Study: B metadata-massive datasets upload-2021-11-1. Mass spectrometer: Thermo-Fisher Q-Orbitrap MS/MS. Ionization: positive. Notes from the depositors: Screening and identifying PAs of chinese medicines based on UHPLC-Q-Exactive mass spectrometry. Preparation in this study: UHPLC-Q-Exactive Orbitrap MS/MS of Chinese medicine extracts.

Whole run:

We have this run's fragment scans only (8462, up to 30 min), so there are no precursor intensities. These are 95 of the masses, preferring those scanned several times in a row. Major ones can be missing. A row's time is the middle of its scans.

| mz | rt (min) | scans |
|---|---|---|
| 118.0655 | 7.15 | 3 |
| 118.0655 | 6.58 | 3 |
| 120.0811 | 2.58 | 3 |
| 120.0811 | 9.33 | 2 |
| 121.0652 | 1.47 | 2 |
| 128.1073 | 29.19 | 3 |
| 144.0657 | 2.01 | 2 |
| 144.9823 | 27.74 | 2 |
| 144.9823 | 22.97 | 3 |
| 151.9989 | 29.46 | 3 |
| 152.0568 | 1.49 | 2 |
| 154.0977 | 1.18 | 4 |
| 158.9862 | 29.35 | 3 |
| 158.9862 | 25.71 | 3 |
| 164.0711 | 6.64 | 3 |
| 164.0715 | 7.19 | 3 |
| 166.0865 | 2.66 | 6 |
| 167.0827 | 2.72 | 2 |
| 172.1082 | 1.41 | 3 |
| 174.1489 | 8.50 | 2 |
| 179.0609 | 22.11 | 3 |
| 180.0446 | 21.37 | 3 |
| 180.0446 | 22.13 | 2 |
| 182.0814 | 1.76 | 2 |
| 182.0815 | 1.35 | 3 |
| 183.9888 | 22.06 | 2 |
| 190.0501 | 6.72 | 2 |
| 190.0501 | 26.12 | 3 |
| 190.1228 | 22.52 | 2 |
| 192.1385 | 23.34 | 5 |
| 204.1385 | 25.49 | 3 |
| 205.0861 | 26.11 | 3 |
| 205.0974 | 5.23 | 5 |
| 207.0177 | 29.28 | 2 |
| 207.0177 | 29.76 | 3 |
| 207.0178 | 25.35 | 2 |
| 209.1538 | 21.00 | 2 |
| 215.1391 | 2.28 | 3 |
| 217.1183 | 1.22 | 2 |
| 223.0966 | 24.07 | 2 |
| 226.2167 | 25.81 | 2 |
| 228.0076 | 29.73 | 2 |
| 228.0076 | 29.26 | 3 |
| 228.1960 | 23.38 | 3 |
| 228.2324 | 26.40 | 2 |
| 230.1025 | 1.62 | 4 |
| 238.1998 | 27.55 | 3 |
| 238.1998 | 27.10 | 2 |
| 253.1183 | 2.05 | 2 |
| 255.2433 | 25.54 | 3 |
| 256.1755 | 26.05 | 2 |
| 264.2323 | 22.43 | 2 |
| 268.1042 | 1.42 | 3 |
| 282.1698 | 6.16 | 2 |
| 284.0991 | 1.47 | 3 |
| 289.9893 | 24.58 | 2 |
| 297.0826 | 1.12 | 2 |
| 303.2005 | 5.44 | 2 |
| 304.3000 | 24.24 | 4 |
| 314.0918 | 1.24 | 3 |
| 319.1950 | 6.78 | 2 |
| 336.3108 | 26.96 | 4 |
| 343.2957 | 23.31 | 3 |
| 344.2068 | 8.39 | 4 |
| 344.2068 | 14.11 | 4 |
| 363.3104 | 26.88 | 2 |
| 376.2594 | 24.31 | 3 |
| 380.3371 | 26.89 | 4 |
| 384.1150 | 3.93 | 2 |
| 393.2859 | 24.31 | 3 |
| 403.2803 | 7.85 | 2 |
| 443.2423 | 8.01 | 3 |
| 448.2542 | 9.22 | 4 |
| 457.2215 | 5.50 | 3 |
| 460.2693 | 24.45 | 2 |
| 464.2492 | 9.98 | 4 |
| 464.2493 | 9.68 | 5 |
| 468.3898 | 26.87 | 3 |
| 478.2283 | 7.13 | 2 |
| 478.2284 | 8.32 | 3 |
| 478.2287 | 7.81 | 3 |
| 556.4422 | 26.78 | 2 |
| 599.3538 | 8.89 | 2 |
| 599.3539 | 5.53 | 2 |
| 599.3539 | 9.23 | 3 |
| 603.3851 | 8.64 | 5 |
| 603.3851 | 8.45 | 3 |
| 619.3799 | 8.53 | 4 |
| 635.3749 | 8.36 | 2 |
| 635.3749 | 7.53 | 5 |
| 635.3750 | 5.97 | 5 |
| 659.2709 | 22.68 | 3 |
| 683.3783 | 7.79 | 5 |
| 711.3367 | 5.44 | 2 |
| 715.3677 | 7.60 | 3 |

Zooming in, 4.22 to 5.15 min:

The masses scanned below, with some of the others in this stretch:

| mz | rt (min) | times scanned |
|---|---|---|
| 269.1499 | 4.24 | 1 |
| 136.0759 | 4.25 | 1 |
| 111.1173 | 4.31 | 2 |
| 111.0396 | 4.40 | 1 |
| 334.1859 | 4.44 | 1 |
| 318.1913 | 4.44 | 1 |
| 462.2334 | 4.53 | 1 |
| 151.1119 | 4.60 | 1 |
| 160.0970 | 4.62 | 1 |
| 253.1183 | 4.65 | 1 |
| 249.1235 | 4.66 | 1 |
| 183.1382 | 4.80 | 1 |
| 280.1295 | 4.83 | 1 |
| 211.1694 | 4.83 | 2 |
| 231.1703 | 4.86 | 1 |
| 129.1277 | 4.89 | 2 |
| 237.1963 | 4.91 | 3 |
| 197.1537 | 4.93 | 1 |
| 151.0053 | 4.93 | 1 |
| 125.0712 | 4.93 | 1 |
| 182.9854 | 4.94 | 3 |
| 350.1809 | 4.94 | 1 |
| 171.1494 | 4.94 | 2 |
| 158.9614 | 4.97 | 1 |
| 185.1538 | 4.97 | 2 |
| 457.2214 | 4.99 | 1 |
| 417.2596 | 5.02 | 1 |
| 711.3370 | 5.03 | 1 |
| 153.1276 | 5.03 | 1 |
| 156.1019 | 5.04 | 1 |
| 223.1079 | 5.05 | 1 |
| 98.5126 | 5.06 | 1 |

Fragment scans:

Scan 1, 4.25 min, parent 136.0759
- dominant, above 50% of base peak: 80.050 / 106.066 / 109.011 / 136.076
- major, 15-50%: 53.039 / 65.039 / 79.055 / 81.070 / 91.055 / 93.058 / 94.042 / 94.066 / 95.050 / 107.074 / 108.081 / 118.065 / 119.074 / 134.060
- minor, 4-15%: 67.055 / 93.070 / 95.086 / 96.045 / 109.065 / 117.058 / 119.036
The ion is C8H10NO+.
Peak assignments: 136.076 = C8H10NO+ (precursor); 119.074 = C8H9N+•; 118.065 = C8H8N+; 109.065 = C7H9O+; 108.081 = C7H10N+; 107.074 = C7H9N+•; 106.066 = C7H8N+; 96.045 = C5H6NO+; 95.050 = C6H7O+; 94.066 = C6H8N+; 94.042 = C6H6O+•; 93.070 = C7H9+; 93.058 = C6H7N+•; 91.055 = C7H7+; 81.070 = C6H9+; 80.050 = C5H6N+; 79.055 = C6H7+; 67.055 = C5H7+; 65.039 = C5H5+; 53.039 = C4H5+

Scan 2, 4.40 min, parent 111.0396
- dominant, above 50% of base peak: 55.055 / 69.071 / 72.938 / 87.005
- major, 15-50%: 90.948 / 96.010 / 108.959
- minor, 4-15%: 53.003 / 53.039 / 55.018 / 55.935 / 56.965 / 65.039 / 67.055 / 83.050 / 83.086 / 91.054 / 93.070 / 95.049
Unknown.

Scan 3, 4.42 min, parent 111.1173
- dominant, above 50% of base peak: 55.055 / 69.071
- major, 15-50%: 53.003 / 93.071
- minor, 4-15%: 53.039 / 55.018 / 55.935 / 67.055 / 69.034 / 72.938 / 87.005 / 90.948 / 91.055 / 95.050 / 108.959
The ion is C8H15+.
Peak assignments: 69.071 = C5H9+; 67.055 = C5H7+; 55.055 = C4H7+; 53.039 = C4H5+
Possible structures for C8H16O [M+H-H2O]+ (probability): Octanal, CCCCCCCC=O 0.07; 2-Octanone, CCCCCCC(C)=O 0.05; 1-Octen-3-ol, C=CC(O)CCCCC 0.04; none of these 0.84

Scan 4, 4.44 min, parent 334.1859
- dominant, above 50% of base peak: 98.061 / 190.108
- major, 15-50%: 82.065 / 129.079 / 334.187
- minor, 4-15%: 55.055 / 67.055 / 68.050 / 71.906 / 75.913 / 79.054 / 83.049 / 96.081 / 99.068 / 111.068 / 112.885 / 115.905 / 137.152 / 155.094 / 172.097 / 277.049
Tentative formulas, best first: C15H28NO7+, score 0.78. If C15H28NO7+: peaks explained: 190.108 C8H16NO4+, 172.097 C8H14NO3+, 83.049 C5H7O+, 79.054 C6H7+, 67.055 C5H7+, 55.055 C4H7+.

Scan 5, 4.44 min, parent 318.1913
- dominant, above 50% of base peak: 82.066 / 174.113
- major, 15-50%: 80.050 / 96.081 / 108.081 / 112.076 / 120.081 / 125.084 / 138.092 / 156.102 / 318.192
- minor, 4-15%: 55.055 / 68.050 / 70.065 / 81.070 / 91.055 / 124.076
The ion is C15H28NO6+. Likely class: Pyrrolizidines.
Peak assignments: 318.192 = C15H28NO6+ (precursor); 174.113 = C8H16NO3+; 156.102 = C8H14NO2+; 138.092 = C8H12NO+; 124.076 = C7H10NO+; 120.081 = C8H10N+; 112.076 = C6H10NO+; 108.081 = C7H10N+; 96.081 = C6H10N+; 91.055 = C7H7+; 82.066 = C5H8N+; 81.070 = C6H9+; 80.050 = C5H6N+; 70.065 = C4H8N+; 68.050 = C4H6N+; 55.055 = C4H7+

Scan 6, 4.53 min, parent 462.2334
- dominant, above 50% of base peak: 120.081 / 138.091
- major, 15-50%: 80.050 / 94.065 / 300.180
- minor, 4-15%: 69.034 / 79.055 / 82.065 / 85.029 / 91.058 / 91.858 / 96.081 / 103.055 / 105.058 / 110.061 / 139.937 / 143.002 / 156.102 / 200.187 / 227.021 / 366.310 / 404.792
Likely formula C21H35NO10 ([M+H]+, ion C21H36NO10+).
Peak assignments: 156.102 = C8H14NO2+; 138.091 = C8H12NO+; 120.081 = C8H10N+; 110.061 = C6H8NO+; 103.055 = C8H7+; 96.081 = C6H10N+; 94.065 = C6H8N+; 85.029 = C4H5O2+; 82.065 = C5H8N+; 80.050 = C5H6N+; 79.055 = C6H7+; 69.034 = C4H5O+

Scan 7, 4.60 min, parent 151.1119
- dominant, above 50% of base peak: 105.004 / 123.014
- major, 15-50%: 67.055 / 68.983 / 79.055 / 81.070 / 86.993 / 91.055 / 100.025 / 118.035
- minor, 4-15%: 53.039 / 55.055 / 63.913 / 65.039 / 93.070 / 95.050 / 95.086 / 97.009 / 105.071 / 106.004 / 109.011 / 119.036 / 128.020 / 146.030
The ion is C10H15O+. Some main peaks are unassigned, so the spectrum may be mixed.

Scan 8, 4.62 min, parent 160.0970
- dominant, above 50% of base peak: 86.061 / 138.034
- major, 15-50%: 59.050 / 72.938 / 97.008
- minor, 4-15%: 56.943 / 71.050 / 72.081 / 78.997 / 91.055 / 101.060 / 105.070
Likely formula C7H13NO3 ([M+H]+, ion C7H14NO3+). Some main peaks are unassigned, so the spectrum may be mixed.

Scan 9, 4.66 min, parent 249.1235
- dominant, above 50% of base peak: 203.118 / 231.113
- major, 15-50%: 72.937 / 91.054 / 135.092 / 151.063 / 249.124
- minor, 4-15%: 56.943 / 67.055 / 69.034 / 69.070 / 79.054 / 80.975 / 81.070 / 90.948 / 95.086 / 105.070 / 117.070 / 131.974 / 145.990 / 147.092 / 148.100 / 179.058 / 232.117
Likely formula C13H16N2O3 ([M+H]+, ion C13H17N2O3+).
Peak assignments: 249.124 = C13H17N2O3+ (precursor); 231.113 = C13H15N2O2+; 203.118 = C12H15N2O+; 151.063 = C8H9NO2+•; 148.100 = C9H12N2+•; 147.092 = C9H11N2+; 135.092 = C8H11N2+; 117.070 = C9H9+; 105.070 = C8H9+; 95.086 = C7H11+; 91.054 = C7H7+; 81.070 = C6H9+; 79.054 = C6H7+; 69.070 = C5H9+; 69.034 = C4H5O+; 67.055 = C5H7+

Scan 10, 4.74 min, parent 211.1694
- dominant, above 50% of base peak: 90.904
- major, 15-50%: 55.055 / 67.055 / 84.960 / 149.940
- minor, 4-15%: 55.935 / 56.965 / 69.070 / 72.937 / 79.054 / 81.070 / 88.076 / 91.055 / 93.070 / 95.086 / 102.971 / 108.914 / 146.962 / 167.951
Likely formula C13H22O2 ([M+H]+, ion C13H23O2+). Some main peaks are unassigned, so the spectrum may be mixed.

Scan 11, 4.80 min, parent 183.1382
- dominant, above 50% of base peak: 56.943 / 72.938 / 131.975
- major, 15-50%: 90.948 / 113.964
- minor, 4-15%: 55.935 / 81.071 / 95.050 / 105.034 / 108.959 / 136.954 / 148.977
Tentative composition C11H19O2+. The call may need more than this one scan. Some main peaks are unassigned, so the spectrum may be mixed.

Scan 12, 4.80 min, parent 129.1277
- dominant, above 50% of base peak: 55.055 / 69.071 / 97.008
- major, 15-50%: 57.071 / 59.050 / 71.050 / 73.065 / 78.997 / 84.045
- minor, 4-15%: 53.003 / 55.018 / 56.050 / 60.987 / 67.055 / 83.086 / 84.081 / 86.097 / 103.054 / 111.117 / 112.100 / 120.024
Mass differences fit C2H6O to 83.086, C4H8 to 73.065. Low-mass fragments fit 86.097 C5H12N+, 84.081 C5H10N+, 83.086 C6H11+, 73.065 C4H9O+, 59.050 C3H7O+.

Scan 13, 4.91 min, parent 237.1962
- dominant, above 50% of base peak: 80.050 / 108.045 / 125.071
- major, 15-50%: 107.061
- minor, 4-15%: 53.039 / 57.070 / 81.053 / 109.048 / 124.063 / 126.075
Likely formula C14H24N2O ([M+H]+, ion C14H25N2O+).
Peak assignments: 125.071 = C6H9N2O+; 108.045 = C6H6NO+; 107.061 = C6H7N2+; 80.050 = C5H6N+; 57.070 = C4H9+; 53.039 = C4H5+

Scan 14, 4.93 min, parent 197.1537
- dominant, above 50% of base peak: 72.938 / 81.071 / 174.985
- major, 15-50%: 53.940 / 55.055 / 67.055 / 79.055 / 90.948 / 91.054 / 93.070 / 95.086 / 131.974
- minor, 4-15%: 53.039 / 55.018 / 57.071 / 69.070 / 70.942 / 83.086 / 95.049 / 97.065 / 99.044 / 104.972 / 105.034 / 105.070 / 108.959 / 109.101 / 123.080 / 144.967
The ion is C12H21O2+.
Peak assignments: 123.080 = C8H11O+; 109.101 = C8H13+; 105.070 = C8H9+; 99.044 = C5H7O2+; 97.065 = C6H9O+; 95.086 = C7H11+; 95.049 = C6H7O+; 93.070 = C7H9+; 91.054 = C7H7+; 83.086 = C6H11+; 81.071 = C6H9+; 79.055 = C6H7+; 69.070 = C5H9+; 67.055 = C5H7+; 57.071 = C4H9+; 55.055 = C4H7+; 55.018 = C3H3O+; 53.039 = C4H5+

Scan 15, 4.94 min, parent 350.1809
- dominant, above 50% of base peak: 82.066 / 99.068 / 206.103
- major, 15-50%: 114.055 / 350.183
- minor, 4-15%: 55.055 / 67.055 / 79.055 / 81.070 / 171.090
Low-mass fragments fit 114.055 C5H8NO2+, 81.070 C6H9+, 67.055 C5H7+, 55.055 C4H7+.

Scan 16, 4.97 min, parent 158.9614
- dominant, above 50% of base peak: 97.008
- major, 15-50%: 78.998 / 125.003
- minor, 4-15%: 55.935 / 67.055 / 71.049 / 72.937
Unassigned.

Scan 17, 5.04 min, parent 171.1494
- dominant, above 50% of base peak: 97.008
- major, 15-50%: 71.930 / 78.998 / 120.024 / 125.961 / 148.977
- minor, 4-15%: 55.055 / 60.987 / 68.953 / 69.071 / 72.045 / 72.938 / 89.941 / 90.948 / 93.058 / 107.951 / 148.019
Tentative composition C9H19N2O+. The call may need more than this one scan. Some main peaks are unassigned, so the spectrum may be mixed.

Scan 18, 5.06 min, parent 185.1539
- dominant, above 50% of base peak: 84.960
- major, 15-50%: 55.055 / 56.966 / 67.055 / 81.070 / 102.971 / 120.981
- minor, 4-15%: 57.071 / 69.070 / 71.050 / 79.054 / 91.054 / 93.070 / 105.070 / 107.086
Likely formula C11H20O2 ([M+H]+, ion C11H21O2+). Some main peaks are unassigned, so the spectrum may be mixed.

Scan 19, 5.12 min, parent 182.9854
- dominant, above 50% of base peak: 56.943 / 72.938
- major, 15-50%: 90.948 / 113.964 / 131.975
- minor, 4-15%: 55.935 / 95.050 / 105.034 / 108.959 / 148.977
Reads as inorganic or metal-containing ion.

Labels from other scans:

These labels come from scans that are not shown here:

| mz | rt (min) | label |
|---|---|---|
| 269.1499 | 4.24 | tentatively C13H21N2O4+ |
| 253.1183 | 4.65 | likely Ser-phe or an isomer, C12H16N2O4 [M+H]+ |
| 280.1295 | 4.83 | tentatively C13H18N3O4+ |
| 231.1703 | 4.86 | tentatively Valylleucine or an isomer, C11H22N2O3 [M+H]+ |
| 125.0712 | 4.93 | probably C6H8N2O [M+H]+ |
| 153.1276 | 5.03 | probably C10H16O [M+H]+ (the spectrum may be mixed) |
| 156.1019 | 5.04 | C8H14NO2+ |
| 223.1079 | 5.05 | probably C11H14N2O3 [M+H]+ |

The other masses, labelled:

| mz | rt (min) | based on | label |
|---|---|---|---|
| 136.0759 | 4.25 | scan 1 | C8H10NO+ |
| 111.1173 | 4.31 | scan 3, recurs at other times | C8H15+ (perhaps background, or a peak's tail) |
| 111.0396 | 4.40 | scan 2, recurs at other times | no label (perhaps background, or a peak's tail) |
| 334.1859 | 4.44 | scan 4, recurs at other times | no label (perhaps background, or a peak's tail) |
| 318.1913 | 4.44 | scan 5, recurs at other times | C15H28NO6+ (perhaps background, or a peak's tail) |
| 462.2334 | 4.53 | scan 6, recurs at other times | probably C21H35NO10 [M+H]+ (perhaps background, or a peak's tail) |
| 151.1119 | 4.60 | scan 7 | probably C10H15O+ (the spectrum may be mixed) |
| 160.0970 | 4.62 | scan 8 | probably C7H13NO3 [M+H]+ (the spectrum may be mixed) |
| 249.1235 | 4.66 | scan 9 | probably C13H16N2O3 [M+H]+ |
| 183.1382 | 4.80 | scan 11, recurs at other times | tentatively C11H19O2+ (the spectrum may be mixed) (perhaps background, or a peak's tail) |
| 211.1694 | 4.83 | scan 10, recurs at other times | probably C13H22O2 [M+H]+ (the spectrum may be mixed) (perhaps background, or a peak's tail) |
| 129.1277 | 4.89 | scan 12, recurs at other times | no label (perhaps background, or a peak's tail) |
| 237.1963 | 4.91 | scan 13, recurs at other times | probably C14H24N2O [M+H]+ (perhaps background, or a peak's tail) |
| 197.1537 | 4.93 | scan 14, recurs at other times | C12H21O2+ (perhaps background, or a peak's tail) |
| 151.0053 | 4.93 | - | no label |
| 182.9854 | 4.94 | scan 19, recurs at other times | probably an inorganic or metal-containing ion (perhaps background, or a peak's tail) |
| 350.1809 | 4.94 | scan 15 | no label |
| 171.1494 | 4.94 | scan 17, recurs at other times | tentatively C9H19N2O+ (the spectrum may be mixed) (perhaps background, or a peak's tail) |
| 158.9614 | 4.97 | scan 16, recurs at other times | no label (perhaps background, or a peak's tail) |
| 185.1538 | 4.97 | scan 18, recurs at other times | probably C11H20O2 [M+H]+ (the spectrum may be mixed) (perhaps background, or a peak's tail) |
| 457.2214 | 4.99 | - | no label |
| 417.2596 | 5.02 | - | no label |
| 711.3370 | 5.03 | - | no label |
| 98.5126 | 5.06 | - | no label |